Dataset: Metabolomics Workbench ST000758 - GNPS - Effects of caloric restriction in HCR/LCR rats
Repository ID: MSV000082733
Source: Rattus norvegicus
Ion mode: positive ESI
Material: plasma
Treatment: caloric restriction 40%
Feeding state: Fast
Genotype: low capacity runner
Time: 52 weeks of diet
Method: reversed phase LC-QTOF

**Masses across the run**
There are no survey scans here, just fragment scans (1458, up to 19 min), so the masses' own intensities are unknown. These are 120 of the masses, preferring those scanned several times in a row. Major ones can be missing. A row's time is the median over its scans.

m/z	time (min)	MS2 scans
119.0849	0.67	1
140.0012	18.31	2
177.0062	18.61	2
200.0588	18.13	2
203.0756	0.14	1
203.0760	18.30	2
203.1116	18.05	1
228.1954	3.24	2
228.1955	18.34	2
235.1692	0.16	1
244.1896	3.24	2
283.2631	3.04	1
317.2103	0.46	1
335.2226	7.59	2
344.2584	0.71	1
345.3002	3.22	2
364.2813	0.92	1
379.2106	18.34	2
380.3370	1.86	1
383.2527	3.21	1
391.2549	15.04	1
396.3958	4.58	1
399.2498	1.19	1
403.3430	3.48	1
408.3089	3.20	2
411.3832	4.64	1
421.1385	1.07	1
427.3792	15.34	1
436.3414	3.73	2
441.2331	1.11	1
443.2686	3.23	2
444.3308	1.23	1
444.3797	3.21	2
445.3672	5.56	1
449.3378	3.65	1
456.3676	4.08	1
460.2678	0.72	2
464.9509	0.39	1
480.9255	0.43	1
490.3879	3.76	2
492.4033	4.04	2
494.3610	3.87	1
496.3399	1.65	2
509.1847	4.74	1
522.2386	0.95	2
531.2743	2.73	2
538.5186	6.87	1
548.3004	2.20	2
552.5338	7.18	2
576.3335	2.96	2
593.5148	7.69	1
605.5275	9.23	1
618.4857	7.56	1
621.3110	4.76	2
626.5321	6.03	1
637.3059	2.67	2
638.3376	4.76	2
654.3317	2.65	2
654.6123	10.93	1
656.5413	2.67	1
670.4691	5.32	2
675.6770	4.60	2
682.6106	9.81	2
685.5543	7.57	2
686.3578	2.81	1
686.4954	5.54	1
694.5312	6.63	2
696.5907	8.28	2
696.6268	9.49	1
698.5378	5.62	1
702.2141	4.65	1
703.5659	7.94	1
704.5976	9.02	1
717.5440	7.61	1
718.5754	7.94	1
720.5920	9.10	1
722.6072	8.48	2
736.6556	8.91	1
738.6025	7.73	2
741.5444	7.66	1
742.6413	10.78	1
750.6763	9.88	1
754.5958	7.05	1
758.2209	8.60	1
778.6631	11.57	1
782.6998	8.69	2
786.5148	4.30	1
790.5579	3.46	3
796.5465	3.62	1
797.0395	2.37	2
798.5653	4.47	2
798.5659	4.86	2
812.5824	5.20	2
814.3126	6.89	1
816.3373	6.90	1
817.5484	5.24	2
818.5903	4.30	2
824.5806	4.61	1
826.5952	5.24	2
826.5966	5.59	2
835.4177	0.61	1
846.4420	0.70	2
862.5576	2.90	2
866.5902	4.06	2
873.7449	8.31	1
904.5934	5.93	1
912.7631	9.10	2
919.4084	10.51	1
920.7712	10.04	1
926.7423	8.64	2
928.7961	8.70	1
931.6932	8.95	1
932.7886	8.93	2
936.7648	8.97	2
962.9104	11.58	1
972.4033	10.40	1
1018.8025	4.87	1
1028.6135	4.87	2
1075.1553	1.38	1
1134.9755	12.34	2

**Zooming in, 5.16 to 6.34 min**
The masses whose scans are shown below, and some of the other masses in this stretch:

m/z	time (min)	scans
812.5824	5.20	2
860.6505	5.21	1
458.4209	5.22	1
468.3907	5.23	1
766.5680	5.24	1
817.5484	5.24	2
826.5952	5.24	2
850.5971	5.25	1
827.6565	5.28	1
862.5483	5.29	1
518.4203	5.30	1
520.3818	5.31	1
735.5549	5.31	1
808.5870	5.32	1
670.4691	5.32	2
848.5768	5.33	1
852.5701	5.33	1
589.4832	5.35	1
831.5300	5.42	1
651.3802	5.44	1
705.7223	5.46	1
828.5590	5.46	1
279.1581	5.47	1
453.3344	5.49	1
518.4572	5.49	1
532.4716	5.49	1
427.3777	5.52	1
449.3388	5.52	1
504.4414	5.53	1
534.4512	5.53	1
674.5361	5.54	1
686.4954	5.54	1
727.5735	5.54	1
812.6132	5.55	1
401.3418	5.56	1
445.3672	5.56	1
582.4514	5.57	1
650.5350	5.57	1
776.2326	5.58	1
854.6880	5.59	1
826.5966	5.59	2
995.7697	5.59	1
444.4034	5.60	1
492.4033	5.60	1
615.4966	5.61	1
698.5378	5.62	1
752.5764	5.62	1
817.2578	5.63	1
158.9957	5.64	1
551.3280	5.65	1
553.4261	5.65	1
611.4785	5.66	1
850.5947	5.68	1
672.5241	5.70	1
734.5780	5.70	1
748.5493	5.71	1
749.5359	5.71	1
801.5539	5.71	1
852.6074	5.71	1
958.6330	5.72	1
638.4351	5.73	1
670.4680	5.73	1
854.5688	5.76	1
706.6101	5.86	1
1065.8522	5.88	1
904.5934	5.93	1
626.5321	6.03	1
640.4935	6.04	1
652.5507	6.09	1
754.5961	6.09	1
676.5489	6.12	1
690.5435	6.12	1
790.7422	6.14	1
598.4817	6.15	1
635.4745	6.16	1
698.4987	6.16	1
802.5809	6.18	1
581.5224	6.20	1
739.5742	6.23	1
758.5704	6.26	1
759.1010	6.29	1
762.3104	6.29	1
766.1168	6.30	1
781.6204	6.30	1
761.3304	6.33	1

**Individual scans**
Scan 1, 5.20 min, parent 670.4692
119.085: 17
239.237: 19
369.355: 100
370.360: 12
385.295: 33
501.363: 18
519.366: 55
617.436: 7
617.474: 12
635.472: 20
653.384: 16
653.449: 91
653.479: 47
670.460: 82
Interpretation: Small ions: 119.085 C9H11+. Ranked ion formulas (unconfirmed): C37H68NO7S+, score 0.08. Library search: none.

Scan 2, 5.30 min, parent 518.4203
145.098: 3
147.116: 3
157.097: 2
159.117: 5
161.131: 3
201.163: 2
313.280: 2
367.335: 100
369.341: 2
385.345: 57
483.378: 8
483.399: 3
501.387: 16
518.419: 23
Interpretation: Likely formula C32H52O4 ([M+NH4]+, ion C32H56NO4+). Likely class: Steroids and steroid derivatives.
Annotated peaks:
518.419 = C32H56NO4+ precursor
385.345 = C27H45O+
367.335 = C27H43+
159.117 = C12H15+

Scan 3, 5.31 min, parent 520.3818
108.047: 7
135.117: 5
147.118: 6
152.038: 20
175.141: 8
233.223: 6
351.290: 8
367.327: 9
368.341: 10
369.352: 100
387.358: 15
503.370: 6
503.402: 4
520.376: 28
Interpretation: Best ion formula, uncertain: C31H54NO3S+. Likely class: Steroids and steroid derivatives.
Annotated peaks:
369.352 = C27H45+
351.290 = C22H39O3+
152.038 = C4H10NO3S+
147.118 = C11H15+
135.117 = C10H15+
108.047 = C3H10NOS+

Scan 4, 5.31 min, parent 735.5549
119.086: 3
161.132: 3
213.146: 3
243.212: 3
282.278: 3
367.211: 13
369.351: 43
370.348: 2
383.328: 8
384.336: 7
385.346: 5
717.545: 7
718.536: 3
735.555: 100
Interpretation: Mass differences fit H2O to 717.545. Small ions: 161.132 C12H17+, 119.086 C9H11+. No formula scored well. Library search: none.

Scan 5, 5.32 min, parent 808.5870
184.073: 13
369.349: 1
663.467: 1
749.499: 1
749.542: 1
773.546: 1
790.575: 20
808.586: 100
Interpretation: Level 3: PC 38:5 | C46H82NO8P | [M+H]+.
Annotated peaks:
808.586 = C46H83NO8P+ precursor
790.575 = C46H81NO7P+ loss of H2O
184.073 = C5H15NO4P+

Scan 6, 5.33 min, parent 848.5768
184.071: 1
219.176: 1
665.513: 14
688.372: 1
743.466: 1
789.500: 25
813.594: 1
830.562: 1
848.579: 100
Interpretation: Probably PC 38:4;O, C46H84NO9P, as [M+Na]+.
Annotated peaks:
848.579 = C46H84NNaO9P+ precursor
789.500 = C43H75NaO9P+ loss of C3H9N

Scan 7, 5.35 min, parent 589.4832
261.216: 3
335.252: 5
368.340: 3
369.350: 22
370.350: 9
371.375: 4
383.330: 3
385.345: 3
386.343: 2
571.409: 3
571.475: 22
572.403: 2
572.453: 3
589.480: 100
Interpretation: Best ion formula, uncertain: C37H65O5+.
Annotated peaks:
589.480 = C37H65O5+ precursor
571.475 = C37H63O4+ loss of H2O
385.345 = C27H45O+
383.330 = C27H43O+
369.350 = C27H45+

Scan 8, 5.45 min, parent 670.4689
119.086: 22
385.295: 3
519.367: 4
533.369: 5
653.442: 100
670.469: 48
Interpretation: Likely formula C40H60O7 ([M+NH4]+, ion C40H64NO7+).
Annotated peaks:
670.469 = C40H64NO7+ precursor
653.442 = C40H61O7+ loss of NH3
519.367 = C31H51O6+
119.086 = C9H11+

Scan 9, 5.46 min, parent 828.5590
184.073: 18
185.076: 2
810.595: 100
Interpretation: Best ion formula, uncertain: C48H79NO8P+. Some main peaks are unassigned, so the spectrum may be mixed.

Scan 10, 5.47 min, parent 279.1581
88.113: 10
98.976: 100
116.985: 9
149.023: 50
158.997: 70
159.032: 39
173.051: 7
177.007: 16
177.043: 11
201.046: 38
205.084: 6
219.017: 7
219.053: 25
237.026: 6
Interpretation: Likely calcium adduct ion: CaC10H27N2O4+.

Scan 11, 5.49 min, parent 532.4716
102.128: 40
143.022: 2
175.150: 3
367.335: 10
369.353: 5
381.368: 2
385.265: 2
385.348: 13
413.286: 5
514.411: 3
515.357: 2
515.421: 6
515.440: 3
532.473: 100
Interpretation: Best ion formula, uncertain: C34H62NO3+.
Annotated peaks:
532.473 = C34H62NO3+ precursor
385.348 = C27H45O+
369.353 = C27H45+
102.128 = C6H16N+

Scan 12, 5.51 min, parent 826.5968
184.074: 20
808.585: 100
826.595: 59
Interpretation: Likely formula C46H84NO9P ([M+H]+, ion C46H85NO9P+). Likely class: Glycerophospholipids.
Annotated peaks:
826.595 = C46H85NO9P+ precursor
808.585 = C46H83NO8P+ loss of H2O
184.074 = C5H15NO4P+

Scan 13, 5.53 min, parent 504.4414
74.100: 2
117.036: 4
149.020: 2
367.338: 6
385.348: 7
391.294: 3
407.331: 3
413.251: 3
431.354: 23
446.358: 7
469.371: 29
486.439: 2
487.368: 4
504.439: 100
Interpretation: Best ion formula, uncertain: C30H59NNaO3+. This ion alone may not settle the call.

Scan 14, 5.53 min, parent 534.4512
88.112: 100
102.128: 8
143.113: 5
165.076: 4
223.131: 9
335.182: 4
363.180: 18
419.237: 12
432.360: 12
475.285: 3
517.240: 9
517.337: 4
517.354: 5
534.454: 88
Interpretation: Small ions: 102.128 C6H16N+, 88.112 C5H14N+. Ranked ion formulas (unconfirmed): C33H60NO4+, score 0.28. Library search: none.

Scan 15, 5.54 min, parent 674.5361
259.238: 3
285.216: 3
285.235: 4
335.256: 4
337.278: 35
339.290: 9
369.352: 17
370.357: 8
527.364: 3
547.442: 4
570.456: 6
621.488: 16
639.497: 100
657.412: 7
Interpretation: Best ion formula, uncertain: C41H72NO6+.
Annotated peaks:
639.497 = C41H67O5+ loss of H2O + NH3
621.488 = C41H65O4+ loss of 2 H2O + NH3
369.352 = C27H45+
339.290 = C21H39O3+
337.278 = C24H35N+•

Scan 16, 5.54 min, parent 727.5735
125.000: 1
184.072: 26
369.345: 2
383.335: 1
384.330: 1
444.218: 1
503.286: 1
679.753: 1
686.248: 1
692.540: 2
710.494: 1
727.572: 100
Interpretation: sphingomyelin; SM 36:3;O2; C41H79N2O6P; [M+H]+.
Annotated peaks:
727.572 = C41H80N2O6P+ precursor
692.540 = C41H75NO5P+ loss of H2O + NH3

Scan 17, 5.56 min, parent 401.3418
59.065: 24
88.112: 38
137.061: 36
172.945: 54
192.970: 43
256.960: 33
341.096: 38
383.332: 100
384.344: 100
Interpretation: Mass differences fit H2O to 383.332. Small ions: 88.112 C5H14N+. No formula scored well. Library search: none.

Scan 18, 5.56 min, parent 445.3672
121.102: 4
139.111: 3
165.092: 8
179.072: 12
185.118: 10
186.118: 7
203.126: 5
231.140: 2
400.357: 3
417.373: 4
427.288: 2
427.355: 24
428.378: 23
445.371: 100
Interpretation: Composition C29H49O3+; not identified further. A better scan would help confirm this.

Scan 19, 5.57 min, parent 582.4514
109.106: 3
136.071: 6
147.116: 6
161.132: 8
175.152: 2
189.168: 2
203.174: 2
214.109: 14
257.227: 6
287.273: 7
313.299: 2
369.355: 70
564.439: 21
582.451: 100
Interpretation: Best ion formula, uncertain: C37H60NO4+. This ion alone may not settle the call.

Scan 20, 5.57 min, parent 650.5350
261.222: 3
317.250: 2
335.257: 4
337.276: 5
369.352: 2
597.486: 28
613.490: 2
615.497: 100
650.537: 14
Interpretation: Likely formula C39H68O6 ([M+NH4]+, ion C39H72NO6+). Likely class: Glycerolipids.
Annotated peaks:
650.537 = C39H72NO6+ precursor
615.497 = C39H67O5+ loss of H2O + NH3
597.486 = C39H65O4+ loss of 2 H2O + NH3
337.276 = C21H37O3+

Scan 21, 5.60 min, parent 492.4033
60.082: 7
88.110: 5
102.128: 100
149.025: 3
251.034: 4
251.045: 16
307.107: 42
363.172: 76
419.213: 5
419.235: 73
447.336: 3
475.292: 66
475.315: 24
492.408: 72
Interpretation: Small ions: 102.128 C6H16N+, 60.082 C3H10N+. No formula scored well. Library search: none.

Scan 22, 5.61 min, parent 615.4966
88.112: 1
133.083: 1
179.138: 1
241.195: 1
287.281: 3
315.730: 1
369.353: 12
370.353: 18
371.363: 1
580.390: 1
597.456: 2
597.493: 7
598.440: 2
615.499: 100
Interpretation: Appears at about the same time as scan 20, and together they fit one molecule, C39H68O6, as [M+NH4]+ there and [M+H-H2O]+ here. The ion is then C39H67O5+.

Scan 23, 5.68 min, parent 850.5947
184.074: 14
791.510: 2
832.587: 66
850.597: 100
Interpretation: Probably PC 40:6;O, C48H84NO9P, as [M+H]+.
Annotated peaks:
850.597 = C48H85NO9P+ precursor
832.587 = C48H83NO8P+ loss of H2O
184.074 = C5H15NO4P+

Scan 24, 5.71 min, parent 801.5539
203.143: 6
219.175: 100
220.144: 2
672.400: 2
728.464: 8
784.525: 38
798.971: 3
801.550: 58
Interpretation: [M+NH4]+ of C48H69N3O6; best candidate, uncertain: Irganox 3114, CC(C)(C)c1cc(Cn2c(=O)n(Cc3cc(C(C)(C)C)c(O)c(C(C)(C)C)c3)c(=O)n(Cc3cc(C(C)(C)C)c(O)c(C(C)(C)C)c3)c2=O)cc(C(C)(C)C)c1O. Likely class: Benzene and substituted derivatives.
Annotated peaks:
801.550 = C48H73N4O6+ precursor
784.525 = C48H70N3O6+ loss of NH3
728.464 = C44H62N3O6+ loss of C4H11N
219.175 = C15H23O+
203.143 = C14H19O+
Possible structures for C48H69N3O6 [M+NH4]+ (probability):
0.66 Irganox 3114, CC(C)(C)c1cc(Cn2c(=O)n(Cc3cc(C(C)(C)C)c(O)c(C(C)(C)C)c3)c(=O)n(Cc3cc(C(C)(C)C)c(O)c(C(C)(C)C)c3)c2=O)cc(C(C)(C)C)c1O
0.34 something else

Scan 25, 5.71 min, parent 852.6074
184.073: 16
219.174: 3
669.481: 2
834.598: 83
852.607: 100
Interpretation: Likely formula C48H86NO9P ([M+H]+, ion C48H87NO9P+).
Annotated peaks:
852.607 = C48H87NO9P+ precursor
834.598 = C48H85NO8P+ loss of H2O
184.073 = C5H15NO4P+

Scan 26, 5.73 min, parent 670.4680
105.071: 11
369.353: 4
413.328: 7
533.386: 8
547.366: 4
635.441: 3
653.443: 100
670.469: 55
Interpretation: Tentatively CCCCCCCCCCCCCCCCCC(=O)OCC(O)C1OC(c2ccc(C)cc2)OC2COC(c3ccc(C)cc3)OC21 or a related isomer (C40H60O7, [M+NH4]+).
Annotated peaks:
670.469 = C40H64NO7+ precursor
653.443 = C40H61O7+ loss of NH3
533.386 = C32H53O6+
413.328 = C24H45O5+
369.353 = C27H45+
105.071 = C8H9+

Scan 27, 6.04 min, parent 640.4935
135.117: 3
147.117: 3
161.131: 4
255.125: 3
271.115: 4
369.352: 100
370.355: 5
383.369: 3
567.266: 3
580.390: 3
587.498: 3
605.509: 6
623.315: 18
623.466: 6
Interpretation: Ranked ion formulas (unconfirmed): C40H66NO5+, score 0.64. Top candidate: [M+NH4]+ of C40H62O5. Assuming C40H66NO5+: fragments: 623.466 C40H63O5+, 369.352 C27H45+. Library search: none.

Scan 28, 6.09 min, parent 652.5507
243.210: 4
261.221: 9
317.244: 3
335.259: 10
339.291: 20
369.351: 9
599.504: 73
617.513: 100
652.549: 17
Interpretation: Best ion formula, uncertain: C39H74NO6+.
Annotated peaks:
652.549 = C39H74NO6+ precursor
617.513 = C39H69O5+ loss of H2O + NH3
599.504 = C39H67O4+ loss of 2 H2O + NH3
339.291 = C21H39O3+
335.259 = C21H35O3+
261.221 = C18H29O+
243.210 = C18H27+

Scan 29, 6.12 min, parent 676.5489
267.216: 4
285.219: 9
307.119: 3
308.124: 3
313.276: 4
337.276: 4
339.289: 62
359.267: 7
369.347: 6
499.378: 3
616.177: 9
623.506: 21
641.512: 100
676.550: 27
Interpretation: Likely formula C41H70O6 ([M+NH4]+, ion C41H74NO6+). Likely class: Glycerolipids.
Annotated peaks:
676.550 = C41H74NO6+ precursor
641.512 = C41H69O5+ loss of H2O + NH3
623.506 = C41H67O4+ loss of 2 H2O + NH3
339.289 = C21H39O3+

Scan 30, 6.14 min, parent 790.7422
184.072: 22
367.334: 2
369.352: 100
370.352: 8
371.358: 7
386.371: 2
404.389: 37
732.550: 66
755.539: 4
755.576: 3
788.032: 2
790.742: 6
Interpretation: Best ion formula, uncertain: C54H96NO2+.
Annotated peaks:
790.742 = C54H96NO2+ precursor
404.389 = C27H50NO+
369.352 = C27H45+

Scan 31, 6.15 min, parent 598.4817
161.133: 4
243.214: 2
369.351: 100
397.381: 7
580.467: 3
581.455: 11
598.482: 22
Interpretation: Best ion formula, uncertain: C38H64NO4+.
Annotated peaks:
598.482 = C38H64NO4+ precursor
581.455 = C38H61O4+ loss of NH3
397.381 = C29H49+
369.351 = C27H45+
161.133 = C12H17+

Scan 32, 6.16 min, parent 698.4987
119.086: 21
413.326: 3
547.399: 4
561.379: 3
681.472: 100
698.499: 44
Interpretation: Best ion formula, uncertain: C42H68NO7+.
Annotated peaks:
698.499 = C42H68NO7+ precursor
681.472 = C42H65O7+ loss of NH3
547.399 = C33H55O6+
119.086 = C9H11+
Possible structures for C42H64O7 [M+NH4]+ (probability):
0.14 CCCCCCCCCCCCCCCCCC(=O)OCC(O)C1OC(c2ccc(C)c(C)c2)OC2COC(c3ccc(C)c(C)c3)OC21
0.86 something else

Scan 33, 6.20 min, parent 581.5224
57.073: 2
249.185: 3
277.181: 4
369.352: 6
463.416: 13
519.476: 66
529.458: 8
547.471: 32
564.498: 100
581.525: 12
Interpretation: Mass differences fit NH3 to 564.498. Ranked ion formulas (unconfirmed): C35H69N2O4+, score 0.83; C33H70N2NaO4+, score 0.14. Assuming C35H69N2O4+: assigned ions: 564.498 C35H66NO4+, 519.476 C34H63O3+, 463.416 C30H55O3+, 277.181 C17H25O3+. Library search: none.

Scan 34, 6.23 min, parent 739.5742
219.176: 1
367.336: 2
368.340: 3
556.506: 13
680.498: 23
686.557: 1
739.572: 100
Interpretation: Likely formula C40H81N2O6P ([M+Na]+, ion C40H81N2NaO6P+).
Annotated peaks:
739.572 = C40H81N2NaO6P+ precursor
680.498 = C37H72NNaO6P+ loss of C3H9N

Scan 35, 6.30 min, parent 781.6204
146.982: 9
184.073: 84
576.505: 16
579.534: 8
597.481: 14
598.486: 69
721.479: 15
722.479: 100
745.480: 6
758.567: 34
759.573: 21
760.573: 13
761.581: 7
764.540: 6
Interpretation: Best ion formula, uncertain: C45H86N2O6P+.

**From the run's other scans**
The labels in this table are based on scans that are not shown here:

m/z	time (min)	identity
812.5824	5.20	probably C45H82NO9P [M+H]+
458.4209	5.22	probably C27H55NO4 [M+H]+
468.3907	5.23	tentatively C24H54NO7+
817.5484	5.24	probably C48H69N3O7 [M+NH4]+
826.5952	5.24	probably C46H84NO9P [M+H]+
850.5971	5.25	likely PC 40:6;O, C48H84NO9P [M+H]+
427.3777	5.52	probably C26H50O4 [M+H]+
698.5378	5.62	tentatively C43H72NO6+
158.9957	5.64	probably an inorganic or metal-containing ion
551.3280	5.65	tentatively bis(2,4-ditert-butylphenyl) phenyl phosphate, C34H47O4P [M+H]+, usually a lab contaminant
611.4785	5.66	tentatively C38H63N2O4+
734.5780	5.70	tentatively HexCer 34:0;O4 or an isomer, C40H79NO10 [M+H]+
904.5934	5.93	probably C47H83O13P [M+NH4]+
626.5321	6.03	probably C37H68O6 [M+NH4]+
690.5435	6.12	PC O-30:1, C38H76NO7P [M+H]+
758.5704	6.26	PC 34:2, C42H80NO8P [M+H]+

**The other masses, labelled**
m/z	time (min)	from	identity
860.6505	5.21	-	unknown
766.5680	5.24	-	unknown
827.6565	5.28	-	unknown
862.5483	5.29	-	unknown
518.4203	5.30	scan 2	probably C32H52O4 [M+NH4]+
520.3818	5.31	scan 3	tentatively C31H54NO3S+
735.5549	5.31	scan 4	unknown
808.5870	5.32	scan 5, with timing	PC 38:5, C46H82NO8P [M+H]+, though it may just be [M+H-H2O]+ of the molecule that gives 826.5952 (C46H84NO9P)
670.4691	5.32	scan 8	probably C40H60O7 [M+NH4]+
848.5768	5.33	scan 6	likely PC 38:4;O, C46H84NO9P [M+Na]+
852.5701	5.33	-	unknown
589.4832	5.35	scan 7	tentatively C37H65O5+
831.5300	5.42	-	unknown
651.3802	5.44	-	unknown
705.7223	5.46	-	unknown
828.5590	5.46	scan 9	tentatively C48H79NO8P+ (the spectrum may be mixed)
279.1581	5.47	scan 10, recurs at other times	probably a calcium adduct ion (perhaps background, or a peak's tail)
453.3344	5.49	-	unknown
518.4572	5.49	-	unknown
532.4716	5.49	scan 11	tentatively C34H62NO3+
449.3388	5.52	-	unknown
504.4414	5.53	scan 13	tentatively C30H59NNaO3+
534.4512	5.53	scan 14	unknown
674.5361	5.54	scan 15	tentatively C41H72NO6+
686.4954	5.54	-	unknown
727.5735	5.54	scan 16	SM 36:3;O2, C41H79N2O6P [M+H]+
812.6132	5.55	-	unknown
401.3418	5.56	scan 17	unknown
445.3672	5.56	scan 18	probably C29H49O3+
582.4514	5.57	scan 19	tentatively C37H60NO4+
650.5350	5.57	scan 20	probably C39H68O6 [M+NH4]+
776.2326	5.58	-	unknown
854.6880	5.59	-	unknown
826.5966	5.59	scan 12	probably C46H84NO9P [M+H]+
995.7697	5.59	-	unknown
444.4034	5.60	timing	probably [M+NH4]+ of the molecule that gives 427.3777 (C26H50O4)
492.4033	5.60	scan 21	unknown
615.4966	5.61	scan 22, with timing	probably [M+H-H2O]+ of the molecule that gives 650.5350 (C39H68O6)
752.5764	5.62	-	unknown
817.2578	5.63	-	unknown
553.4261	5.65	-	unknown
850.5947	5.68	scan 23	likely PC 40:6;O, C48H84NO9P [M+H]+
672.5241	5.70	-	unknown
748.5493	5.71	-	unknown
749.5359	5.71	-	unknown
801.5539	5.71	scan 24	tentatively Irganox 3114, C48H69N3O6 [M+NH4]+, usually a lab contaminant
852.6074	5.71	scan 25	probably C48H86NO9P [M+H]+
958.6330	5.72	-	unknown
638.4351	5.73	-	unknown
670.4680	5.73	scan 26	tentatively CCCCCCCCCCCCCCCCCC(=O)OCC(O)C1OC(c2ccc(C)cc2)OC2COC(c3ccc(C)cc3)OC21 or an isomer, C40H60O7 [M+NH4]+, usually a lab contaminant
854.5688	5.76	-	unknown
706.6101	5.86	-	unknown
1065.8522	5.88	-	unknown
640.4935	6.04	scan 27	unknown
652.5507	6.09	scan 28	tentatively C39H74NO6+
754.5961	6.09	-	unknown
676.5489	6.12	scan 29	probably C41H70O6 [M+NH4]+
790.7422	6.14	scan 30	tentatively C54H96NO2+
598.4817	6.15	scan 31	tentatively C38H64NO4+
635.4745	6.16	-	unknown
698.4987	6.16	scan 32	tentatively C42H68NO7+
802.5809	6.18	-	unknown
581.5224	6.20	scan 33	unknown
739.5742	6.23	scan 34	probably C40H81N2O6P [M+Na]+
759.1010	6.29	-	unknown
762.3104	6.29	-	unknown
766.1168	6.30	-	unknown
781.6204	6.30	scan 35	tentatively C45H86N2O6P+
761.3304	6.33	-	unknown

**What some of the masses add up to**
- At 5.52 min, 2 masses probably come from one molecule, C26H50O4: 427.3777 [M+H]+ and 444.4034 [M+NH4]+.
- At 5.57 min, 2 masses probably come from one molecule, C39H68O6: 650.5350 [M+NH4]+ and 615.4966 [M+H-H2O]+.